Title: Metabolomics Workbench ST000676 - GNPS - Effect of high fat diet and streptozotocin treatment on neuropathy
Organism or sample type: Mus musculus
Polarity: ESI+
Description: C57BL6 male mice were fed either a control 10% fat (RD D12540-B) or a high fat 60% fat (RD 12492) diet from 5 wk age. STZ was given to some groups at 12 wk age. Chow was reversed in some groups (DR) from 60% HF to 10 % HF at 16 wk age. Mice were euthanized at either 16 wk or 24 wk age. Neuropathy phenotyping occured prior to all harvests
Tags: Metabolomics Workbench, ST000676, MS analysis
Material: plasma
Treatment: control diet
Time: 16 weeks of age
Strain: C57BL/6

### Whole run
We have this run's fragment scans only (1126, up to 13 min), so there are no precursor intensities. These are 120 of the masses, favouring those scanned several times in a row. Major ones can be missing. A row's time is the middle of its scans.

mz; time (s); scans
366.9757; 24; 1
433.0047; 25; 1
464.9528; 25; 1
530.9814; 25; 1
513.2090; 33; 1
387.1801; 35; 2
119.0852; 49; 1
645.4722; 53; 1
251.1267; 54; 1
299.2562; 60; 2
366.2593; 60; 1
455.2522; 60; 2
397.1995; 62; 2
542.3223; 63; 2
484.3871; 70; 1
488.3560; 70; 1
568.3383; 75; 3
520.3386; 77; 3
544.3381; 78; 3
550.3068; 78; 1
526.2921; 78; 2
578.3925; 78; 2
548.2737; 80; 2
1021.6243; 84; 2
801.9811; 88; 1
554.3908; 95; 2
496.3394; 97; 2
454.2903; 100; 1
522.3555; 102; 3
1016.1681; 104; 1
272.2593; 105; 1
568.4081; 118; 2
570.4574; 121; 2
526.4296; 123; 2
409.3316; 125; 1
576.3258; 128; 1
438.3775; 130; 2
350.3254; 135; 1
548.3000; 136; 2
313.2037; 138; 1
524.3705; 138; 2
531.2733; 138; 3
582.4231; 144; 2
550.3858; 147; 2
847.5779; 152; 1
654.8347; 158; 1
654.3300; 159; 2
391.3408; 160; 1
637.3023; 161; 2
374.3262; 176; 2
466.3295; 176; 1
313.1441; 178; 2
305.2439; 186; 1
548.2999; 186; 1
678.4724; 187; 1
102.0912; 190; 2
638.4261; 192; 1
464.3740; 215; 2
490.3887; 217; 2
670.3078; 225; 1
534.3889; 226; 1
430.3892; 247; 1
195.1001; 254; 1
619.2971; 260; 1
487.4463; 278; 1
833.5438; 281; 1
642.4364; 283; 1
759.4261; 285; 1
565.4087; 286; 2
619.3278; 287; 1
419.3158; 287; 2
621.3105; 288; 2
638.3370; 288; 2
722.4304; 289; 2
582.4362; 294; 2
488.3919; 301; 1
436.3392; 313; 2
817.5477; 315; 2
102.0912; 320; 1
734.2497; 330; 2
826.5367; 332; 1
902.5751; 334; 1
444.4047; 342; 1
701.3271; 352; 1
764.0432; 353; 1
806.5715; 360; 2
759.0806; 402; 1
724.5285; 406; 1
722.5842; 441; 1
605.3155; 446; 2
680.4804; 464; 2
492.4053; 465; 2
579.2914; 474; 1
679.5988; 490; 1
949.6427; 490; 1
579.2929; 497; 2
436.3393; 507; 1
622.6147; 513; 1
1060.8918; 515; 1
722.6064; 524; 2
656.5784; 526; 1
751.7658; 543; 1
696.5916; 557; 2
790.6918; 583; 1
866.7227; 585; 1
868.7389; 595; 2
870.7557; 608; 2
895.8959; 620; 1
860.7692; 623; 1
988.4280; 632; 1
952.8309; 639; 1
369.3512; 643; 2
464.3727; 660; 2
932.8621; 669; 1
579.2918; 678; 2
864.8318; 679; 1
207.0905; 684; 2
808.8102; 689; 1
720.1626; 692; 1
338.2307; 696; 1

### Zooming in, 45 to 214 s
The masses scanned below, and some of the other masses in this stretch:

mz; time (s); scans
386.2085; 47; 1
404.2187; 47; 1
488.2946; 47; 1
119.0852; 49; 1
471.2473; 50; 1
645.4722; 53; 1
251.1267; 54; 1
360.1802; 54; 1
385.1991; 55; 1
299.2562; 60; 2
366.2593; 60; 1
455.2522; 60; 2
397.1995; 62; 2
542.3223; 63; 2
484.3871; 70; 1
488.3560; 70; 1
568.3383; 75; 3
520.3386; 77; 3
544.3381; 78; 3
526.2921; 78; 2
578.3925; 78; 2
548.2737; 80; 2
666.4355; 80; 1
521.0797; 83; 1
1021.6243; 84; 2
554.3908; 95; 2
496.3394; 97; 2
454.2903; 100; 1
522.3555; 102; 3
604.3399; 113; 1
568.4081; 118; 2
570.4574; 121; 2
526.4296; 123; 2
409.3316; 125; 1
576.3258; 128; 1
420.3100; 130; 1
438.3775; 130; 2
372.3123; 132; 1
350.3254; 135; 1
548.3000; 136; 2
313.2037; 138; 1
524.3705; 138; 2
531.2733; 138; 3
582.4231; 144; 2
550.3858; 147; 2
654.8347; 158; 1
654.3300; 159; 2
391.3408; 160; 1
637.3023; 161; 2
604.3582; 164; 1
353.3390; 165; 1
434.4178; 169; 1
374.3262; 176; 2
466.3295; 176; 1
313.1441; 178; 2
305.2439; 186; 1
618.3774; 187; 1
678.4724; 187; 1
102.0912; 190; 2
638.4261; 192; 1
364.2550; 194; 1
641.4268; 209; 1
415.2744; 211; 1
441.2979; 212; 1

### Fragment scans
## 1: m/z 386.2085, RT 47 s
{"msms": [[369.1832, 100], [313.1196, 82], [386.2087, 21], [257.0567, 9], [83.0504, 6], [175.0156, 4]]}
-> Best ion formula, uncertain: C19H33NO5P+. (p = 0.57).
Annotated peaks: 386.2087 C19H33NO5P+ (precursor); 369.1832 C19H30O5P+; 313.1196 C15H22O5P+; 257.0567 C11H14O5P+; 175.0156 C6H8O4P+

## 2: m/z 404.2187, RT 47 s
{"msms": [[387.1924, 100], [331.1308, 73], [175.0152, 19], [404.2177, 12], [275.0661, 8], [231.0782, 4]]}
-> Reads as metal adduct ion. (p = 0.57)

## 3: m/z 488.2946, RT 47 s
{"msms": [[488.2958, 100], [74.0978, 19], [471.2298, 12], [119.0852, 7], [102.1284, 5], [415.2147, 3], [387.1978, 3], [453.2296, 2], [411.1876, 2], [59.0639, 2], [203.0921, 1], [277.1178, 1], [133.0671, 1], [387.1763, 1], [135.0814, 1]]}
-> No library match. No formula scored well. Small ions: 119.0852 C9H11+, 102.1284 C6H16N+.

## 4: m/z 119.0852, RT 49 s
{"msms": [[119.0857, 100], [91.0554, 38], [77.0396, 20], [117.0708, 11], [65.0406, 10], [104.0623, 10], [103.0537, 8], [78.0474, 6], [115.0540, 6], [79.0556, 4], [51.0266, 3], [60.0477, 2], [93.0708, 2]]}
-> Composition C9H11+; not identified further. Possibly formed in the source.

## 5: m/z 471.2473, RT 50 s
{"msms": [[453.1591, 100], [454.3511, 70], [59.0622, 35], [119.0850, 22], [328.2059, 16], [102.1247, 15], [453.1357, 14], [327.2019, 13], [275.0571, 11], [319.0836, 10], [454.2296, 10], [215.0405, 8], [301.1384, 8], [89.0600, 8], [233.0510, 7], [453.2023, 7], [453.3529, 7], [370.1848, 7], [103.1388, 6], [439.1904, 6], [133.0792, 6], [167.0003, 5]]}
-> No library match. No formula scored well. Small ions: 119.0850 C9H11+, 89.0600 C4H9O2+.

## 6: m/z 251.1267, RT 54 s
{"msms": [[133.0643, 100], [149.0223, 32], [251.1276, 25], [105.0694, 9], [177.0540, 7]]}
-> C14H19O4+; most likely C14H18O4 as [M+H]+. No structure assigned. (p = 0.80). Class: Benzene and substituted derivatives.
Annotated peaks: 251.1276 C14H19O4+ (precursor); 177.0540 C10H9O3+; 149.0223 C8H5O3+; 133.0643 C9H9O+; 105.0694 C8H9+

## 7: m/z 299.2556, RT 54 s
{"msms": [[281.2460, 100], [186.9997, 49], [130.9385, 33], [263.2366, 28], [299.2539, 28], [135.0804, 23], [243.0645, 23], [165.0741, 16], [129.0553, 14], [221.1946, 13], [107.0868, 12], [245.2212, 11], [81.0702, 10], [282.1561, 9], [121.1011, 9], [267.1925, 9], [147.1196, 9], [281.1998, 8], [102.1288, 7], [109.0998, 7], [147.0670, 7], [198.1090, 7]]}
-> C18H35O3+; most likely C18H34O3 as [M+H]+. No structure assigned. (p = 0.80). Class: Fatty Acyls.
Annotated peaks: 281.2460 C18H33O2+; 263.2366 C18H31O+; 135.0804 C9H11O+; 129.0553 C6H9O3+; 121.1011 C9H13+; 81.0702 C6H9+
Ranked candidates for C18H34O3 [M+H]+: 10-Oxooctadecanoic acid, CCCCCCCCC(=O)CCCCCCCCC(=O)O, p=11%; 12-Oxooctadecanoic acid, CCCCCCC(=O)CCCCCCCCCCC(=O)O, p=7%; 4-Oxooctadecanoic acid, CCCCCCCCCCCCCCC(=O)CCC(=O)O, p=4%; not listed, p=78%

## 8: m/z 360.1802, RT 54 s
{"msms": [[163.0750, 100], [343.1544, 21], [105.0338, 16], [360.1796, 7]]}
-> Tentatively Di(propylene glycol) dibenzoate, CC(COCC(C)OC(=O)c1ccccc1)OC(=O)c1ccccc1 or a related isomer (C20H22O5, [M+NH4]+). (p = 0.58).
Annotated peaks: 360.1796 C20H26NO5+ (precursor); 343.1544 C20H23O5+; 163.0750 C10H11O2+; 105.0338 C7H5O+
Ranked candidates for C20H22O5 [M+NH4]+: Di(propylene glycol) dibenzoate, CC(COCC(C)OC(=O)c1ccccc1)OC(=O)c1ccccc1, p=40%; 3-(3-benzoyloxypropoxy)propyl benzoate, O=C(OCCCOCCCOC(=O)c1ccccc1)c1ccccc1, p=8%; 2-(2-benzoyloxypropoxy)propyl benzoate, CC(COC(=O)c1ccccc1)OCC(C)OC(=O)c1ccccc1, p=4%; 2-(1-benzoyloxypropan-2-yloxy)propyl benzoate, CC(COC(=O)c1ccccc1)OC(C)COC(=O)c1ccccc1, p=3%; not listed, p=45%

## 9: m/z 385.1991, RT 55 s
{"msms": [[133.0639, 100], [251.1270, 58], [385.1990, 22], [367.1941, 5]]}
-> C23H29O5+; most likely C23H28O5 as [M+H]+. No structure assigned. (p = 0.86).
Annotated peaks: 385.1990 C23H29O5+ (precursor); 251.1270 C14H19O4+; 133.0639 C9H9O+

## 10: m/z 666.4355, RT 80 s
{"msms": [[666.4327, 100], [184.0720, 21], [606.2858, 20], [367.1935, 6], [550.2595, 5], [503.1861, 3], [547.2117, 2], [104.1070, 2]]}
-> Best ion formula, uncertain: C33H65NO10P+.

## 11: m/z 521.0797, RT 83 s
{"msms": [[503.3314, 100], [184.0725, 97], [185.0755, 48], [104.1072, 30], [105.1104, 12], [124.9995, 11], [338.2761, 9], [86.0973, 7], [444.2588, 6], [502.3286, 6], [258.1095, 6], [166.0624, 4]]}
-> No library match. No formula scored well. Small ions: 104.1072 C5H14NO+, 86.0973 C5H12N+.

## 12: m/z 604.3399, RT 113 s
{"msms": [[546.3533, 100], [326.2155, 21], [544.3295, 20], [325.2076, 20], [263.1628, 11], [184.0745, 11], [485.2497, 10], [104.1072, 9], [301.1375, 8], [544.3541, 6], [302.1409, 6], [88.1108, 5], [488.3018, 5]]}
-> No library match. Tentative formulas, best first: C28H56NNaO7PS+ 0.09. Small ions: 104.1072 C5H14NO+.

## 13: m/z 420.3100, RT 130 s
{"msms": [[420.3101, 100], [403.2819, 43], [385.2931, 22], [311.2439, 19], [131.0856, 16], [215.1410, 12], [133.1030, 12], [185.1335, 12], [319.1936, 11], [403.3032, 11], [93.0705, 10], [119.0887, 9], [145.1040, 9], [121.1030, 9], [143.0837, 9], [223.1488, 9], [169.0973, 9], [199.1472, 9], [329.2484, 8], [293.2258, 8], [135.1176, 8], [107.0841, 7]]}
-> Best ion formula, uncertain: C25H42NO4+.

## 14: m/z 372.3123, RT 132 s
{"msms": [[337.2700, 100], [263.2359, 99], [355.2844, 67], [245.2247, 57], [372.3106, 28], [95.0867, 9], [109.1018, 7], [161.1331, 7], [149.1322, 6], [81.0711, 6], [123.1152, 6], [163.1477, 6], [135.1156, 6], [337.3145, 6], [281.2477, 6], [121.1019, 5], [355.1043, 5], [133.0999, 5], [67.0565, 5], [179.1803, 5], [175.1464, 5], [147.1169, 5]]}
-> Composition C21H42NO4+; not identified further. (p = 1.00). Class: Fatty Acyls.
Annotated peaks: 372.3106 C21H42NO4+ (precursor); 355.2844 C21H39O4+; 281.2477 C18H33O2+; 263.2359 C18H31O+; 245.2247 C18H29+; 179.1803 C13H23+; 163.1477 C12H19+; 161.1331 C12H17+; 149.1322 C11H17+; 147.1169 C11H15+; 121.1019 C9H13+; 109.1018 C8H13+

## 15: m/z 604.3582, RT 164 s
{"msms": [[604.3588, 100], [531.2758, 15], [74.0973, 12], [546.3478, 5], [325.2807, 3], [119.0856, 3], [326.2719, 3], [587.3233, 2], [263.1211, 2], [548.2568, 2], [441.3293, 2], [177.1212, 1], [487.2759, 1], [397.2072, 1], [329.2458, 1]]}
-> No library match. No formula scored well. Small ions: 119.0856 C9H11+, 74.0973 C4H12N+.

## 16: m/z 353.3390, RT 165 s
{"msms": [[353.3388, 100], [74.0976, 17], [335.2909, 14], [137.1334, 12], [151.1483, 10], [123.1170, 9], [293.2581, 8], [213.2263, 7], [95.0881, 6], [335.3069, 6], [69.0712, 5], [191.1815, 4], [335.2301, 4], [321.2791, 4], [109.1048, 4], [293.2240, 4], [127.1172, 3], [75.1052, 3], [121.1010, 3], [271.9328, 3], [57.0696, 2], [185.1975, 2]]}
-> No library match. No formula scored well. Small ions: 151.1483 C11H19+, 137.1334 C10H17+, 123.1170 C9H15+, 121.1010 C9H13+, 57.0696 C4H9+.

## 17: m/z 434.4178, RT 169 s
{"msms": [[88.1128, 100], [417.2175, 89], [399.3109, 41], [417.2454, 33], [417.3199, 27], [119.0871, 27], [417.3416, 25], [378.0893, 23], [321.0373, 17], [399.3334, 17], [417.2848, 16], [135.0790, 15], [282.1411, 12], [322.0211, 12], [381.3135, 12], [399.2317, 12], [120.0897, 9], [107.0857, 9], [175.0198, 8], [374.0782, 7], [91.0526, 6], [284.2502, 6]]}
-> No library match. No formula scored well. Small ions: 107.0857 C8H11+, 88.1128 C5H14N+.

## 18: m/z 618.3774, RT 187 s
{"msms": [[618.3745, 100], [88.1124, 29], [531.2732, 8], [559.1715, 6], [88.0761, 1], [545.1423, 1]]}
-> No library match. Tentative formulas, best first: C38H52NO6+ 0.11. Small ions: 88.1124 C5H14N+.

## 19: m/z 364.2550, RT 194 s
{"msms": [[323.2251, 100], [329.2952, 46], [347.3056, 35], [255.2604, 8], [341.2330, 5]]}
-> Best ion formula, uncertain: C22H35O4+. The selected precursor is its M+1 isotope peak.

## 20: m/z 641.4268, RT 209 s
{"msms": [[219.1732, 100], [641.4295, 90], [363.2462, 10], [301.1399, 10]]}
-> Best ion formula, uncertain: C32H63N2NaO7P+. Another ion of the same compound would help confirm this. (p = 0.54)

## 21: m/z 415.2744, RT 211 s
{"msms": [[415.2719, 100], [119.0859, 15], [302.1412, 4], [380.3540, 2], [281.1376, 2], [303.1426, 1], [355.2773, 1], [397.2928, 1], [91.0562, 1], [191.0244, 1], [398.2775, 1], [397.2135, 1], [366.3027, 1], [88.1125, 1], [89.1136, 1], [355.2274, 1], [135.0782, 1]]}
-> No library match. No formula scored well. Small ions: 119.0859 C9H11+, 88.1125 C5H14N+.

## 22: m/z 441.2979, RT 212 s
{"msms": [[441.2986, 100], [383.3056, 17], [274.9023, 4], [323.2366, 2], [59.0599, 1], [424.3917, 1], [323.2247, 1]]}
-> Best ion formula, uncertain: C23H46KO5+. Another ion of the same compound would help confirm this.

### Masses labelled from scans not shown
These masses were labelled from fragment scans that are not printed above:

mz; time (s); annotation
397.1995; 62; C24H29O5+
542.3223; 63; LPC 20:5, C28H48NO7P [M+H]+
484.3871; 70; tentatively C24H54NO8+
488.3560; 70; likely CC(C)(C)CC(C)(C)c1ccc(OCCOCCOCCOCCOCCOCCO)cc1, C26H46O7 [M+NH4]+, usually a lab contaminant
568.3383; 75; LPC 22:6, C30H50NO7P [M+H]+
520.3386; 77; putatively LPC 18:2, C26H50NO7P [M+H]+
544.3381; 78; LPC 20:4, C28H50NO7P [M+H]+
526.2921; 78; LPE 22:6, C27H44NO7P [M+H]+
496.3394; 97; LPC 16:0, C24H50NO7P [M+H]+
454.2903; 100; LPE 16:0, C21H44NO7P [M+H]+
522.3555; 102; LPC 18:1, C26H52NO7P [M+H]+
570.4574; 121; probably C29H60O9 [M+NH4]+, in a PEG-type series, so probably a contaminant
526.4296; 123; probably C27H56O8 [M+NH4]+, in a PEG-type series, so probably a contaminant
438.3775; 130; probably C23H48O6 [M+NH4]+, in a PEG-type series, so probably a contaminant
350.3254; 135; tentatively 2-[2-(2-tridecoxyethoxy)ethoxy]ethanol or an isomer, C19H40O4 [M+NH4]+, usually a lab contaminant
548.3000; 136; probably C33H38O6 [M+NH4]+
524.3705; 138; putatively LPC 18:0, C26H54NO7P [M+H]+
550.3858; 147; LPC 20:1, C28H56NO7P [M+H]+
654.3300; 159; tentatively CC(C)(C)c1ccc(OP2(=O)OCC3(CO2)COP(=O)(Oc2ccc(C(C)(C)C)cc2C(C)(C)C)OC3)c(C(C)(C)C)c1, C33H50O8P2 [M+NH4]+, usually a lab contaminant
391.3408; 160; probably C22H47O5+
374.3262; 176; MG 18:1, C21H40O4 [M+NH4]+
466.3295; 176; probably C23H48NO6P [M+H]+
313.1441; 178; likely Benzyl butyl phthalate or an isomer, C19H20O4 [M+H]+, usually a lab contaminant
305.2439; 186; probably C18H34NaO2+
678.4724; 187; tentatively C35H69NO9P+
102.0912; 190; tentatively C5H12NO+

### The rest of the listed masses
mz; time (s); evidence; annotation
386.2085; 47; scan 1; tentatively C19H33NO5P+
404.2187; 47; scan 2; probably a metal adduct ion
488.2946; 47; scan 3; unknown
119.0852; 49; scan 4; probably C9H11+
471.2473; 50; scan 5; unknown
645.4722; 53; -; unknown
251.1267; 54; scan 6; probably C14H18O4 [M+H]+
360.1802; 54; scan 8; tentatively Di(propylene glycol) dibenzoate or an isomer, C20H22O5 [M+NH4]+, usually a lab contaminant
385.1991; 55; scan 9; probably C23H28O5 [M+H]+
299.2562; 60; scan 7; probably C18H34O3 [M+H]+
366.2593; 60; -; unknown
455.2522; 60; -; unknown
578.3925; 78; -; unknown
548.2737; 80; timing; probably [M+Na]+ of the molecule that gives 526.2921 (LPE 22:6)
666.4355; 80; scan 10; tentatively C33H65NO10P+
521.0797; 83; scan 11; unknown
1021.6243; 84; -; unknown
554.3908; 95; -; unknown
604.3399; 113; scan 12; unknown
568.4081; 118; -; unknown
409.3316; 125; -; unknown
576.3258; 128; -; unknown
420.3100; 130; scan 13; tentatively C25H42NO4+
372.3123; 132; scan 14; C21H42NO4+
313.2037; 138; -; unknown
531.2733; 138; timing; probably [M+H]+ of the molecule that gives 548.3000 (C33H38O6)
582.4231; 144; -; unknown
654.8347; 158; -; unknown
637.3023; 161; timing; probably [M+H]+ of the molecule that gives 654.3300 (C33H50O8P2), usually a lab contaminant
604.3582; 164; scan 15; unknown
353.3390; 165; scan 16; unknown
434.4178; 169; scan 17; unknown
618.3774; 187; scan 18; unknown
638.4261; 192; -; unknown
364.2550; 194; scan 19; perhaps an isotope peak of C22H35O4+
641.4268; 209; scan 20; tentatively C32H63N2NaO7P+
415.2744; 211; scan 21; unknown
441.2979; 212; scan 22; tentatively C23H46KO5+

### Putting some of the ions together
- At 78 s, 2 masses probably come from one molecule, LPE 22:6 (C27H44NO7P): 526.2921 [M+H]+ and 548.2737 [M+Na]+.
- At 136 s, 2 masses probably come from one molecule, C33H38O6: 548.3000 [M+NH4]+ and 531.2733 [M+H]+.
- At 159 s, 2 masses probably come from one molecule, tentatively CC(C)(C)c1ccc(OP2(=O)OCC3(CO2)COP(=O)(Oc2ccc(C(C)(C)C)cc2C(C)(C)C)OC3)c(C(C)(C)C)c1 (C33H50O8P2), usually a lab contaminant: 654.3300 [M+NH4]+ and 637.3023 [M+H]+.